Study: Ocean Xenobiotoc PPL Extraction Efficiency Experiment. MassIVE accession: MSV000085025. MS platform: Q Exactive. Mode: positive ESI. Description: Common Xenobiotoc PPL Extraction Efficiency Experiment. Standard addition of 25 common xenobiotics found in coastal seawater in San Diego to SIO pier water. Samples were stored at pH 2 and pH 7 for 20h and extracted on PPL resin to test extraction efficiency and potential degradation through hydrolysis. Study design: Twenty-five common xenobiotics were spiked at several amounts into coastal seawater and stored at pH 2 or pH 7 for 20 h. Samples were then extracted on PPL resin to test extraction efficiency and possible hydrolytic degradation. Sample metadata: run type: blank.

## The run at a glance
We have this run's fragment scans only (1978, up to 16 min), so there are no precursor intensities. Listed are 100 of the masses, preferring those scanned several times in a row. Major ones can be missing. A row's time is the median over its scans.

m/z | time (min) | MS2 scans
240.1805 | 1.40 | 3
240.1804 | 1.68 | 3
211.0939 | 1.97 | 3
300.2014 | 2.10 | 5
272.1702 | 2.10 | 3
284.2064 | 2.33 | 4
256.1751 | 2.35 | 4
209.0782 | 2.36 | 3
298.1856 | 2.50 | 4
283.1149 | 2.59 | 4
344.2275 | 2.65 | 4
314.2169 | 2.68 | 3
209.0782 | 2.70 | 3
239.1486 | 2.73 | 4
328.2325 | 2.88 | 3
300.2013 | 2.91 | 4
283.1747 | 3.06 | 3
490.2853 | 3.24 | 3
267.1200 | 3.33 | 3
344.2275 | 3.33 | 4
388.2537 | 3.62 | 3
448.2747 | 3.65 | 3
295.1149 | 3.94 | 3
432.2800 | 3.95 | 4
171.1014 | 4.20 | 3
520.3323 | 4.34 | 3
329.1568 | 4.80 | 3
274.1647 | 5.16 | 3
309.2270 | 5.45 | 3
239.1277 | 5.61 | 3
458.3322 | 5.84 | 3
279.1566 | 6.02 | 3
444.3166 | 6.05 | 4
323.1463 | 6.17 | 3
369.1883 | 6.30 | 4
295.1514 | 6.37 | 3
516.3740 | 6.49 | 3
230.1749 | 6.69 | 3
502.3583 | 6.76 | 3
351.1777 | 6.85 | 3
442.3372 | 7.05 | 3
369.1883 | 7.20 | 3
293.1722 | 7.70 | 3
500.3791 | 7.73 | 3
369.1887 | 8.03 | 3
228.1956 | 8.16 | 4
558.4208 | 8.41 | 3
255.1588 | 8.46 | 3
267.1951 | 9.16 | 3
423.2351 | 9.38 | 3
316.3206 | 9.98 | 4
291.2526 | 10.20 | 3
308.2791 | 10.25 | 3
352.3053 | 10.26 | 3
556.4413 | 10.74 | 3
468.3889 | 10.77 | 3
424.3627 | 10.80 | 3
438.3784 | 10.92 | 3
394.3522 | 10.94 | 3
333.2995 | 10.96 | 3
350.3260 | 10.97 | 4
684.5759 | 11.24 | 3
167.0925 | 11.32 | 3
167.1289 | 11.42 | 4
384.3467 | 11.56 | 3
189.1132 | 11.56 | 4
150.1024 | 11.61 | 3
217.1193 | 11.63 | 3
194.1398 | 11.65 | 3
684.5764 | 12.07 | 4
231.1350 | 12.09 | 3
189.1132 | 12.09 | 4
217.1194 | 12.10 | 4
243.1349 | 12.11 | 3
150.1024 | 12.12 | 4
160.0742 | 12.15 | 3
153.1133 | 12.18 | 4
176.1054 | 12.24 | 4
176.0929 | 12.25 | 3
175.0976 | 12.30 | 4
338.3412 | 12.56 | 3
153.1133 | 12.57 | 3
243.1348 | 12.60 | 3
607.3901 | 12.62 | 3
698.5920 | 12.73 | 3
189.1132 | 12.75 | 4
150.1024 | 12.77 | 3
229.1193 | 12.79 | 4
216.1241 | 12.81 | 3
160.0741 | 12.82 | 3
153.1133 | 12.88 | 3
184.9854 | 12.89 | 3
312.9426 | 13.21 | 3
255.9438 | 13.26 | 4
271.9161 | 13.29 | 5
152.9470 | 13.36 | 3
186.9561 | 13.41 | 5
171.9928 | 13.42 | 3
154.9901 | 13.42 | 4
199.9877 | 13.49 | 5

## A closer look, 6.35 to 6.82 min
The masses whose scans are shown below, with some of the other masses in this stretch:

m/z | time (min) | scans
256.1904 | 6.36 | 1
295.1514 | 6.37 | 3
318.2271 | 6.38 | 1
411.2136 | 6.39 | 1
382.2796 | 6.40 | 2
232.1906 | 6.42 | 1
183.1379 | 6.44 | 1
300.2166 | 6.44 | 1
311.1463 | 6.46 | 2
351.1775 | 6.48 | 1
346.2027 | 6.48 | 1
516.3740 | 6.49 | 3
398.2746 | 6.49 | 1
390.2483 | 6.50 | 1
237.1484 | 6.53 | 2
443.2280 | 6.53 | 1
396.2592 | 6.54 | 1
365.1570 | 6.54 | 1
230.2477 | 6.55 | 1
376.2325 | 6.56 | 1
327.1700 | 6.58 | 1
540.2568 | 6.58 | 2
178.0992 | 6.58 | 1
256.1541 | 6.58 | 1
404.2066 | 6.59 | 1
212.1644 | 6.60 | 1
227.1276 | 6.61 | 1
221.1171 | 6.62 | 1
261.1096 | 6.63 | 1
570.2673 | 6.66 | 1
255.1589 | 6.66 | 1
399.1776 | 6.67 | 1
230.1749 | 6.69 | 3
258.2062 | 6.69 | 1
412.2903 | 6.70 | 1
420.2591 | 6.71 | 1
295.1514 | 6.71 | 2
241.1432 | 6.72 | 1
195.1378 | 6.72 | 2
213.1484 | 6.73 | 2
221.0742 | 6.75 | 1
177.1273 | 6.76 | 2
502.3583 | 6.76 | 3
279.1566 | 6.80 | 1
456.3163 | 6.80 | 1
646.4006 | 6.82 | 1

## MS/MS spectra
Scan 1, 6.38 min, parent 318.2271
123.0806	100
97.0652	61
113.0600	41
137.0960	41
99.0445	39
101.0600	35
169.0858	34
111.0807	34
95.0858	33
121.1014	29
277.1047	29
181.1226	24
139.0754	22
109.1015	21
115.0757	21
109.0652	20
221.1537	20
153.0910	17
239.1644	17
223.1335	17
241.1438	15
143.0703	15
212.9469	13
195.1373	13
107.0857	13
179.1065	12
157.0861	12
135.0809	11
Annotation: Ion formula probably C16H32NO5+.
Assigned peaks:
- 95.0858: C7H11+
- 97.0652: C6H9O+
- 99.0445: C5H7O2+
- 101.0600: C5H9O2+
- 107.0857: C8H11+
- 109.0652: C7H9O+
- 109.1015: C8H13+
- 111.0807: C7H11O+
- 113.0600: C6H9O2+
- 115.0757: C6H11O2+
- 121.1014: C9H13+
- 135.0809: C9H11O+
- 137.0960: C9H13O+
- 139.0754: C8H11O2+
- 143.0703: C7H11O3+ loss of C9H21NO2
- 153.0910: C9H13O2+
- 157.0861: C8H13O3+ loss of C8H19NO2
- 169.0858: C9H13O3+
- 221.1537: C14H21O2+
- 223.1335: C13H19O3+
- 239.1644: C14H23O3+
- 241.1438: C13H21O4+

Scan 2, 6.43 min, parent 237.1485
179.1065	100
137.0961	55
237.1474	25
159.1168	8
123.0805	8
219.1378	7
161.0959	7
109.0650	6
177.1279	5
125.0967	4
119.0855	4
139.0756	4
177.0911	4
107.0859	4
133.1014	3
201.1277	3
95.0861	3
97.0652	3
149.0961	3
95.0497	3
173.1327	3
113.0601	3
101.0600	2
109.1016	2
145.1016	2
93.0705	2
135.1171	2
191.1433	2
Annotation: Likely formula C14H20O3 ([M+H]+, ion C14H21O3+).
Ranked candidates for C14H20O3 [M+H]+:
- CC(=O)C=C(C)C12OOC(C=C1C)CC2(C)C (21%)
- CC(=O)C=C(C)C12OC1(C)C1OC1CC2(C)C (6%)
- other (73%)
Assigned peaks:
- 109.0650: C7H9O+ loss of C7H12O2
- 119.0855: C9H11+ loss of C5H10O3
- 125.0967: C8H13O+ loss of C6H8O2
- 137.0961: C9H13O+ loss of C5H8O2
- 139.0756: C8H11O2+ loss of C6H10O
- 159.1168: C12H15+ loss of C2H6O3
- 161.0959: C11H13O+ loss of C3H8O2
- 177.1279: C12H17O+ loss of C2H4O2
- 179.1065: C11H15O2+ loss of C3H6O
- 219.1378: C14H19O2+ loss of H2O
- 237.1474: precursor

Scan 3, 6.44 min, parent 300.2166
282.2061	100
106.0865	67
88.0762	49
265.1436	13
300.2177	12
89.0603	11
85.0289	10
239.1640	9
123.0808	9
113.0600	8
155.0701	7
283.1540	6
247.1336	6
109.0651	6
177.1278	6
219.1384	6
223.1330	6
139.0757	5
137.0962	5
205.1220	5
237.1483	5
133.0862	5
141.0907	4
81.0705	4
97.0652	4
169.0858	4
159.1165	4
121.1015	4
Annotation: Tentatively the lipid FA 12:2;O amide of diethanolamine (C16H29NO4, [M+H]+).
Assigned peaks:
- 81.0705: C6H9+
- 85.0289: C4H5O2+
- 88.0762: C4H10NO+
- 97.0652: C6H9O+
- 106.0865: C4H12NO2+ loss of C12H18O2
- 109.0651: C7H9O+ loss of C9H21NO3
- 113.0600: C6H9O2+ loss of C10H21NO2
- 137.0962: C9H13O+ loss of C7H17NO3
- 139.0757: C8H11O2+ loss of C8H19NO2
- 141.0907: C8H13O2+ loss of C8H17NO2
- 155.0701: C8H11O3+ loss of C8H19NO
- 205.1220: C13H17O2+
- 219.1384: C14H19O2+
- 223.1330: C13H19O3+
- 237.1483: C14H21O3+
- 239.1640: C14H23O3+ loss of C2H7NO
- 282.2061: C16H28NO3+ loss of H2O
- 300.2177: precursor

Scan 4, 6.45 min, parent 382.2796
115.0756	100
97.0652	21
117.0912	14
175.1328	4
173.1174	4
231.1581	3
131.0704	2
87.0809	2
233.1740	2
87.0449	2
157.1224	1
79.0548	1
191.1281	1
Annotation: Likely formula C18H36O7 ([M+NH4]+, ion C18H40NO7+).
Ranked candidates for C18H36O7 [M+NH4]+:
- CC(O)COC(C)COC(C)COC(C)COC(C)COCC1CO1 (in silico) (7%)
- CC(O)COC(C)COCC(C)OCC(C)OCC1COC(C)(C)O1 (4%)
- CC(=O)COCC(C)OCC(C)OCC(C)OCC(C)OCC(C)O (in silico) (3%)
- other (86%)
Assigned peaks:
- 97.0652: C6H9O+
- 115.0756: C6H11O2+
- 117.0912: C6H13O2+
- 175.1328: C9H19O3+

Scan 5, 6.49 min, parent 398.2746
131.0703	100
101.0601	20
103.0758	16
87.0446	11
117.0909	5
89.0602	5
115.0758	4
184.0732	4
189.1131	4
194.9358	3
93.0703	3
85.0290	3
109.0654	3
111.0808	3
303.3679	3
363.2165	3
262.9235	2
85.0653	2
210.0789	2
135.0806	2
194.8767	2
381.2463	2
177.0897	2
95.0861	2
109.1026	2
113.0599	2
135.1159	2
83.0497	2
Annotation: Likely formula C18H36O8 ([M+NH4]+, ion C18H40NO8+).
Assigned peaks:
- 87.0446: C4H7O2+
- 89.0602: C4H9O2+
- 101.0601: C5H9O2+
- 103.0758: C5H11O2+
- 115.0758: C6H11O2+
- 117.0909: C6H13O2+
- 131.0703: C6H11O3+

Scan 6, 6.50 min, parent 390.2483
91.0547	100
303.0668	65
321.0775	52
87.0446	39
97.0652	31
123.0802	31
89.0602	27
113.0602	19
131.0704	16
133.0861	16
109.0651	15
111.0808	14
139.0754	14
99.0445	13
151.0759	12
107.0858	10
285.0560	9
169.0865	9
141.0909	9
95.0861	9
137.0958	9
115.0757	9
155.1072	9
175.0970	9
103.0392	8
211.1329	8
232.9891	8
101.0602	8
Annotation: By mass alone: 169.0865 C9H13O3+, 155.1072 C9H15O2+, 151.0759 C9H11O2+, 133.0861 C6H13O3+, 131.0704 C6H11O3+, 115.0757 C6H11O2+, 113.0602 C6H9O2+, 111.0808 C7H11O+, 109.0651 C7H9O+, 107.0858 C8H11+, 103.0392 C4H7O3+, 101.0602 C5H9O2+, 99.0445 C5H7O2+, 97.0652 C6H9O+, 95.0861 C7H11+, 91.0547 C7H7+, 89.0602 C4H9O2+, 87.0446 C4H7O2+. Often a marker: 133.0861 (polyethylene glycol unit), 91.0547 (benzyl or tropylium), 89.0602 (polyethylene glycol unit); isomers are possible.

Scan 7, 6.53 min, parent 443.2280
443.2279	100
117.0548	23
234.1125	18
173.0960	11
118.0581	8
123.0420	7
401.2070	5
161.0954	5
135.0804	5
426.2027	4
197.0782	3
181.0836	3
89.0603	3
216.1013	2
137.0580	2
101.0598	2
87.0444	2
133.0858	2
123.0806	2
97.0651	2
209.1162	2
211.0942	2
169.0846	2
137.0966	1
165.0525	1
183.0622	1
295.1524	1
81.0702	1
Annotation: Ion formula probably C23H31N4O5+.
Assigned peaks:
- 81.0702: C6H9+
- 87.0444: C4H7O2+
- 97.0651: C6H9O+
- 101.0598: C5H9O2+
- 117.0548: C5H9O3+
- 135.0804: C9H11O+
- 137.0580: C6H7N3O+•
- 137.0966: C9H13O+
- 161.0954: C9H11N3+•
- 173.0960: C12H13O+
- 216.1013: C11H12N4O+•
- 234.1125: C13H16NO3+
- 401.2070: C22H29N2O5+ loss of CH2N2
- 426.2027: C23H28N3O5+ loss of NH3
- 443.2279: precursor

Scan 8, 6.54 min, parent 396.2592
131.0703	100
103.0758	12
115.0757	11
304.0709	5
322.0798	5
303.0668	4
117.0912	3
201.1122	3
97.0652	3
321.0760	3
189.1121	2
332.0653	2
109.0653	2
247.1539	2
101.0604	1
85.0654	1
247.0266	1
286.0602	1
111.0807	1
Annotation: Ion formula probably C18H38NO8+.
Assigned peaks:
- 103.0758: C5H11O2+
- 115.0757: C6H11O2+
- 131.0703: C6H11O3+

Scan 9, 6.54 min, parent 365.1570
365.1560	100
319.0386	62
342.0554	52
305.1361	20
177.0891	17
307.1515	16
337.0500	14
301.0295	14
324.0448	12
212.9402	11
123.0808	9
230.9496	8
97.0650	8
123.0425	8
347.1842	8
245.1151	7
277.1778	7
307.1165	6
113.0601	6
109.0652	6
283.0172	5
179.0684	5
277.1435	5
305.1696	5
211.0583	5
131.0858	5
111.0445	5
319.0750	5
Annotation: Ion formula probably C17H26NaO7+.

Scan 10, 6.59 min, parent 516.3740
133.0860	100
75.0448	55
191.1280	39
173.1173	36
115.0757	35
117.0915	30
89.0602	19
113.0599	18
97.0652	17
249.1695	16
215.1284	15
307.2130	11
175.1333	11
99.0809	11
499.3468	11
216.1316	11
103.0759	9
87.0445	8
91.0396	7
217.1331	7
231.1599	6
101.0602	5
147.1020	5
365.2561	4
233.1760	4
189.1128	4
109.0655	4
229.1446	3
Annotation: Likely formula C24H50O10 ([M+NH4]+, ion C24H54NO10+).
Assigned peaks:
- 75.0448: C3H7O2+
- 87.0445: C4H7O2+
- 89.0602: C4H9O2+
- 91.0396: C3H7O3+
- 97.0652: C6H9O+
- 99.0809: C6H11O+
- 101.0602: C5H9O2+
- 103.0759: C5H11O2+
- 113.0599: C6H9O2+
- 115.0757: C6H11O2+
- 117.0915: C6H13O2+
- 133.0860: C6H13O3+
- 147.1020: C7H15O3+
- 173.1173: C9H17O3+
- 175.1333: C9H19O3+
- 191.1280: C9H19O4+
- 215.1284: C11H19O4+
- 231.1599: C12H23O4+
- 249.1695: C12H25O5+

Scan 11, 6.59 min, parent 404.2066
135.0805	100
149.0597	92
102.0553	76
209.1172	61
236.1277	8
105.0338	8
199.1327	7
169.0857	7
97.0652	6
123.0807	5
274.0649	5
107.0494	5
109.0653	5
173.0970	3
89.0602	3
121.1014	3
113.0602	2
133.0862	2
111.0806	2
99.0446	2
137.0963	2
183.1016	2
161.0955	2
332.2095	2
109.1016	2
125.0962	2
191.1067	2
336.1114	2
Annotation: Likely formula C22H29NO6 ([M+H]+, ion C22H30NO6+).
Assigned peaks:
- 97.0652: C6H9O+
- 102.0553: C4H8NO2+
- 105.0338: C7H5O+
- 107.0494: C7H7O+
- 109.0653: C7H9O+
- 135.0805: C9H11O+
- 149.0597: C9H9O2+
- 169.0857: C9H13O3+
- 199.1327: C11H19O3+
- 209.1172: C12H17O3+ loss of C10H13NO3

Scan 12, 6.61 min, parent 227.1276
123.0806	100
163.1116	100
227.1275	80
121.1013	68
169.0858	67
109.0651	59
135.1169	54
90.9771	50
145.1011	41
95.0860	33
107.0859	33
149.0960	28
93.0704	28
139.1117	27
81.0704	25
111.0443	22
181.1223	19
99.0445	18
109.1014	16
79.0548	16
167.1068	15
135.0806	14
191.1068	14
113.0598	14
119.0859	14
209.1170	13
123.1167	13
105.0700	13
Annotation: Ion formula C12H19O4+; adduct and structure open.
Assigned peaks:
- 79.0548: C6H7+ loss of C6H12O4
- 81.0704: C6H9+ loss of C6H10O4
- 93.0704: C7H9+ loss of C5H10O4
- 95.0860: C7H11+ loss of C5H8O4
- 99.0445: C5H7O2+ loss of C7H12O2
- 105.0700: C8H9+ loss of C4H10O4
- 107.0859: C8H11+ loss of C4H8O4
- 109.0651: C7H9O+ loss of C5H10O3
- 109.1014: C8H13+ loss of C4H6O4
- 111.0443: C6H7O2+ loss of C6H12O2
- 113.0598: C6H9O2+ loss of C6H10O2
- 119.0859: C9H11+ loss of C3H8O4
- 121.1013: C9H13+ loss of C3H6O4
- 123.1167: C9H15+ loss of C3H4O4
- 135.0806: C9H11O+ loss of C3H8O3
- 135.1169: C10H15+ loss of C2H4O4
- 139.1117: C9H15O+ loss of C3H4O3
- 145.1011: C11H13+
- 149.0960: C10H13O+ loss of C2H6O3
- 163.1116: C11H15O+ loss of CH2O2 + H2O
- 167.1068: C10H15O2+ loss of C2H4O2
- 169.0858: C9H13O3+ loss of C3H6O
- 181.1223: C11H17O2+ loss of CH2O2
- 191.1068: C12H15O2+ loss of 2 H2O
- 209.1170: C12H17O3+ loss of H2O
- 227.1275: precursor

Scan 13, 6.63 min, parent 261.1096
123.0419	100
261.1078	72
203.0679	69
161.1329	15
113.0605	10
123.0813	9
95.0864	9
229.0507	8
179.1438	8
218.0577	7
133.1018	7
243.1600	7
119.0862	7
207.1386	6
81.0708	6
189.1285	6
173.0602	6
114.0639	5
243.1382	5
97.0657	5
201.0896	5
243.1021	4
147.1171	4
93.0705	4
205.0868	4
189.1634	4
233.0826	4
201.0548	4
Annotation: By mass alone: 161.1329 C12H17+, 133.1018 C10H13+, 119.0862 C9H11+, 113.0605 C6H9O2+, 97.0657 C6H9O+. Ranked ion formulas (unconfirmed): C13H18NaO4+, score 0.16.

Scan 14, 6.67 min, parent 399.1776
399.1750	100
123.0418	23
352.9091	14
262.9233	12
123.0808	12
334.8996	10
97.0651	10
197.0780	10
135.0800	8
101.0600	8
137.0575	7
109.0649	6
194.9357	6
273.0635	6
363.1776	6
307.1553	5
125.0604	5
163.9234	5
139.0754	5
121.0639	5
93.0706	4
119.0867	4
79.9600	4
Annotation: By mass alone: 125.0604 C7H9O2+, 109.0649 C7H9O+, 101.0600 C5H9O2+, 97.0651 C6H9O+, 93.0706 C7H9+.

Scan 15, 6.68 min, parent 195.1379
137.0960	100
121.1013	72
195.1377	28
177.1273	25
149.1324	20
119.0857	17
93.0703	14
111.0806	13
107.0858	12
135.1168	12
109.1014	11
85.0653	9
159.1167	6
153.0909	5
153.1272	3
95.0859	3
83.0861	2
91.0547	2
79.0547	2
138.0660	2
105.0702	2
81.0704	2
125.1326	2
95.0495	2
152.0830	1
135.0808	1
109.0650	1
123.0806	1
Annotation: Ion formula C12H19O2+; adduct and structure open.
Assigned peaks:
- 85.0653: C5H9O+ loss of C7H10O
- 93.0703: C7H9+ loss of C5H10O2
- 107.0858: C8H11+ loss of C4H8O2
- 109.1014: C8H13+ loss of C4H6O2
- 111.0806: C7H11O+ loss of C5H8O
- 119.0857: C9H11+ loss of C3H8O2
- 121.1013: C9H13+ loss of C3H6O2
- 135.1168: C10H15+ loss of C2H4O2
- 137.0960: C9H13O+ loss of C3H6O
- 149.1324: C11H17+ loss of CH2O2
- 153.0909: C9H13O2+ loss of C3H6
- 159.1167: C12H15+ loss of 2 H2O
- 177.1273: C12H17O+ loss of H2O
- 195.1377: precursor

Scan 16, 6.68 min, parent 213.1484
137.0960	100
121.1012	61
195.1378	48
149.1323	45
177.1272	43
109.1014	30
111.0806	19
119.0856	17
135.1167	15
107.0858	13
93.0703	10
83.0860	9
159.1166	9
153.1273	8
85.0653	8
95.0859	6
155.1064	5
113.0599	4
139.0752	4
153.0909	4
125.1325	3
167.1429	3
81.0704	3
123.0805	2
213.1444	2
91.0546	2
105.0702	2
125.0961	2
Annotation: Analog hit: gamma-Decalactone | CCCCCCC1CCC(=O)O1 | [M+H]+ | delta +42.0106 | +C2H2O. (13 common, 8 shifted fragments) That gives C12H20O3 ([M+H]+). Treat the relationship as a lead only.
Assigned peaks:
- 81.0704: C6H9+ loss of C6H12O3
- 83.0860: C6H11+ loss of C6H10O3
- 85.0653: C5H9O+ loss of C7H12O2
- 91.0546: C7H7+
- 93.0703: C7H9+ loss of C5H12O3
- 95.0859: C7H11+ loss of C5H10O3
- 105.0702: C8H9+
- 107.0858: C8H11+ loss of C4H10O3
- 109.1014: C8H13+ loss of C4H8O3
- 111.0806: C7H11O+ loss of C5H10O2
- 113.0599: C6H9O2+ loss of C6H12O
- 119.0856: C9H11+
- 125.0961: C8H13O+ loss of C4H8O2
- 135.1167: C10H15+ loss of C2H6O3
- 137.0960: C9H13O+ loss of C3H8O2
- 139.0752: C8H11O2+ loss of C4H10O
- 153.0909: C9H13O2+ loss of C3H8O
- 153.1273: C10H17O+ loss of C2H4O2
- 155.1064: C9H15O2+ loss of C3H6O
- 177.1272: C12H17O+ loss of 2 H2O
- 195.1378: C12H19O2+ loss of H2O

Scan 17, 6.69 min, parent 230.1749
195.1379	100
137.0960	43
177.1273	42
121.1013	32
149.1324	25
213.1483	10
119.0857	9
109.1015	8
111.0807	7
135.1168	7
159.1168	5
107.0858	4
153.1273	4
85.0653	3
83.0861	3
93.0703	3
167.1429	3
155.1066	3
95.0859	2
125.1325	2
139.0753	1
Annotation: Comes out with scan 16, and the two masses fit one molecule, C12H20O3, as [M+H]+ there and [M+NH4]+ here. That would make the ion C12H24NO3+.
Assigned peaks:
- 107.0858: C8H11+
- 109.1015: C8H13+ loss of C4H11NO3
- 111.0807: C7H11O+ loss of C5H13NO2
- 119.0857: C9H11+
- 121.1013: C9H13+
- 135.1168: C10H15+
- 137.0960: C9H13O+
- 149.1324: C11H17+
- 153.1273: C10H17O+ loss of C2H7NO2
- 159.1168: C12H15+
- 177.1273: C12H17O+ loss of 2 H2O + NH3
- 195.1379: C12H19O2+ loss of H2O + NH3
- 213.1483: C12H21O3+ loss of NH3

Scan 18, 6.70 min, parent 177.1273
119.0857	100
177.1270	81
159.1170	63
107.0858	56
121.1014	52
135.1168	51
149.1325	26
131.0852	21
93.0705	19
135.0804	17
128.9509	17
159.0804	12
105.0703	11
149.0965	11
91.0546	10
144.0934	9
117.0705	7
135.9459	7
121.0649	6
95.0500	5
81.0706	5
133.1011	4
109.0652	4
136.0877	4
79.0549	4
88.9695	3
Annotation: Comes out with scan 16, and the two masses fit one molecule, C12H20O3, as [M+H]+ there and [M+H-2H2O]+ here. That would make the ion C12H17O+.
Assigned peaks:
- 81.0706: C6H9+ loss of C6H8O
- 91.0546: C7H7+ loss of C5H10O
- 93.0705: C7H9+ loss of C5H8O
- 95.0500: C6H7O+ loss of C6H10
- 105.0703: C8H9+ loss of C4H8O
- 107.0858: C8H11+ loss of C4H6O
- 117.0705: C9H9+ loss of C3H8O
- 119.0857: C9H11+ loss of C3H6O
- 121.0649: C8H9O+ loss of C4H8
- 121.1014: C9H13+ loss of C3H4O
- 131.0852: C10H11+ loss of C2H6O
- 135.0804: C9H11O+ loss of C3H6
- 135.1168: C10H15+ loss of C2H2O
- 149.0965: C10H13O+ loss of C2H4
- 149.1325: C11H17+ loss of CO
- 159.1170: C12H15+ loss of H2O
- 177.1270: precursor

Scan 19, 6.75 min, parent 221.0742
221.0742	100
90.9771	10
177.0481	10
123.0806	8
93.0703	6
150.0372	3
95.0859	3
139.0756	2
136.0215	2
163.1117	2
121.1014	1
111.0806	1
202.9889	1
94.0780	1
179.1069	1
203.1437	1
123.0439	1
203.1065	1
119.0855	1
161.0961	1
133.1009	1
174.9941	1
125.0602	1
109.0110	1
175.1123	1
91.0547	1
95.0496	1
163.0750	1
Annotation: Ion formula probably C11H13N2OS+. The call may need more than this one scan.
Assigned peaks:
- 91.0547: C7H7+ loss of C4H6N2OS
- 93.0703: C7H9+ loss of C4H4N2OS
- 95.0496: C6H7O+ loss of C5H6N2S
- 95.0859: C7H11+ loss of C4H2N2OS
- 109.0110: C6H5S+ loss of C5H8N2O
- 111.0806: C7H11O+ loss of C4H2N2S
- 119.0855: C9H11+ loss of C2H2N2OS
- 121.1014: C9H13+ loss of C2N2OS
- 133.1009: C10H13+ loss of CN2OS
- 136.0215: C7H6NS+ loss of C4H7NO
- 150.0372: C8H8NS+ loss of C3H5NO
- 161.0961: C11H13O+ loss of N2S
- 177.0481: C9H9N2S+ loss of C2H4O
- 221.0742: precursor

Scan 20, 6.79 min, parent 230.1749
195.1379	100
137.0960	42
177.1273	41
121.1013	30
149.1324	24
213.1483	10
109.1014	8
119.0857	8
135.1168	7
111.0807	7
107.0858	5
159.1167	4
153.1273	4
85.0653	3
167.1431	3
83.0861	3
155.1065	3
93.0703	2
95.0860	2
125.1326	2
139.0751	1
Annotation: Appears at about the same time as scan 16, and together they fit one molecule, C12H20O3, as [M+H]+ there and [M+NH4]+ here. The ion is then C12H24NO3+.
Assigned peaks:
- 107.0858: C8H11+
- 109.1014: C8H13+ loss of C4H11NO3
- 111.0807: C7H11O+ loss of C5H13NO2
- 119.0857: C9H11+
- 121.1013: C9H13+
- 135.1168: C10H15+
- 137.0960: C9H13O+
- 149.1324: C11H17+
- 153.1273: C10H17O+ loss of C2H7NO2
- 159.1167: C12H15+
- 177.1273: C12H17O+ loss of 2 H2O + NH3
- 195.1379: C12H19O2+ loss of H2O + NH3
- 213.1483: C12H21O3+ loss of NH3

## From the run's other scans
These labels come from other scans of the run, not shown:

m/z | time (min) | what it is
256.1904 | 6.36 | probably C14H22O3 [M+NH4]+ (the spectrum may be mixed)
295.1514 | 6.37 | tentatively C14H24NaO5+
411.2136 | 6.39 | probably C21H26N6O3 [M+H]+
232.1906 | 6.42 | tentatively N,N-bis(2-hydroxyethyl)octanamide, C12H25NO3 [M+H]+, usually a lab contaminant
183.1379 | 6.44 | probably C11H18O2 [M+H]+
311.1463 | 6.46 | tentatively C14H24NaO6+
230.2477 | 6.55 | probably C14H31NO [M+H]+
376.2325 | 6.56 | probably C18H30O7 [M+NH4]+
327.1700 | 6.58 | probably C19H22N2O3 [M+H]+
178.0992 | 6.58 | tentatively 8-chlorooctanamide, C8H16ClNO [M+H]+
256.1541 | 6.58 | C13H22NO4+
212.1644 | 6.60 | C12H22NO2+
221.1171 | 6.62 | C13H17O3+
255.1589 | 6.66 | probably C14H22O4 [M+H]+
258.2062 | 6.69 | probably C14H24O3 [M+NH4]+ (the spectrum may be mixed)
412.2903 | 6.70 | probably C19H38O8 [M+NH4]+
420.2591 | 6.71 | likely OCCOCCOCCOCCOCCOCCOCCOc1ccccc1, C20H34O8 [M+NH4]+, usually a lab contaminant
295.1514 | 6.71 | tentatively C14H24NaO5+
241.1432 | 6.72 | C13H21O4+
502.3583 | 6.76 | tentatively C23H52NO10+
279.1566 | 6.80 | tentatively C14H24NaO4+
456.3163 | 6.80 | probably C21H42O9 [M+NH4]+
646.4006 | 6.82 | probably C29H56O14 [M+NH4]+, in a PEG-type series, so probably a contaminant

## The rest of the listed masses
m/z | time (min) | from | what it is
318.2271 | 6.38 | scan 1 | tentatively C16H32NO5+
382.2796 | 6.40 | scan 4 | probably C18H36O7 [M+NH4]+
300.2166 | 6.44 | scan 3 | tentatively FA 12:2;O amide of diethanolamine, C16H29NO4 [M+H]+, usually a lab contaminant
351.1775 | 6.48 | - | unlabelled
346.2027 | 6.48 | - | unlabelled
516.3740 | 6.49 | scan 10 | probably C24H50O10 [M+NH4]+
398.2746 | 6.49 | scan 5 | probably C18H36O8 [M+NH4]+
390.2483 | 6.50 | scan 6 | unlabelled
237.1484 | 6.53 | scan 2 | probably C14H20O3 [M+H]+
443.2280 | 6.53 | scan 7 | tentatively C23H31N4O5+
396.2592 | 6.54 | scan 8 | tentatively C18H38NO8+
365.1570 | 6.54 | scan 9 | tentatively C17H26NaO7+
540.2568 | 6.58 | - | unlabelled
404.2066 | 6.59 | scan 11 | probably C22H29NO6 [M+H]+
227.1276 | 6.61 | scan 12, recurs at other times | C12H19O4+ (perhaps background, or a peak's tail)
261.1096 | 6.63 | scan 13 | unlabelled
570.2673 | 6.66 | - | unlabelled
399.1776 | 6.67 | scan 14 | unlabelled
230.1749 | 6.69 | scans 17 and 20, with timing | probably [M+NH4]+ of the molecule that gives 213.1484 (C12H20O3)
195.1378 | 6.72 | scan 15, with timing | probably [M+H-H2O]+ of the molecule that gives 213.1484 (C12H20O3)
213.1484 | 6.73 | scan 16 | probably C12H20O3 [M+H]+
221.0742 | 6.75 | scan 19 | tentatively C11H13N2OS+
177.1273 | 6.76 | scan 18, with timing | probably [M+H-2H2O]+ of the molecule that gives 213.1484 (C12H20O3)

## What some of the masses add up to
- At 6.73 min, 4 masses probably come from one molecule, C12H20O3: 213.1484 [M+H]+, 230.1749 [M+NH4]+, 195.1378 [M+H-H2O]+ and 177.1273 [M+H-2H2O]+.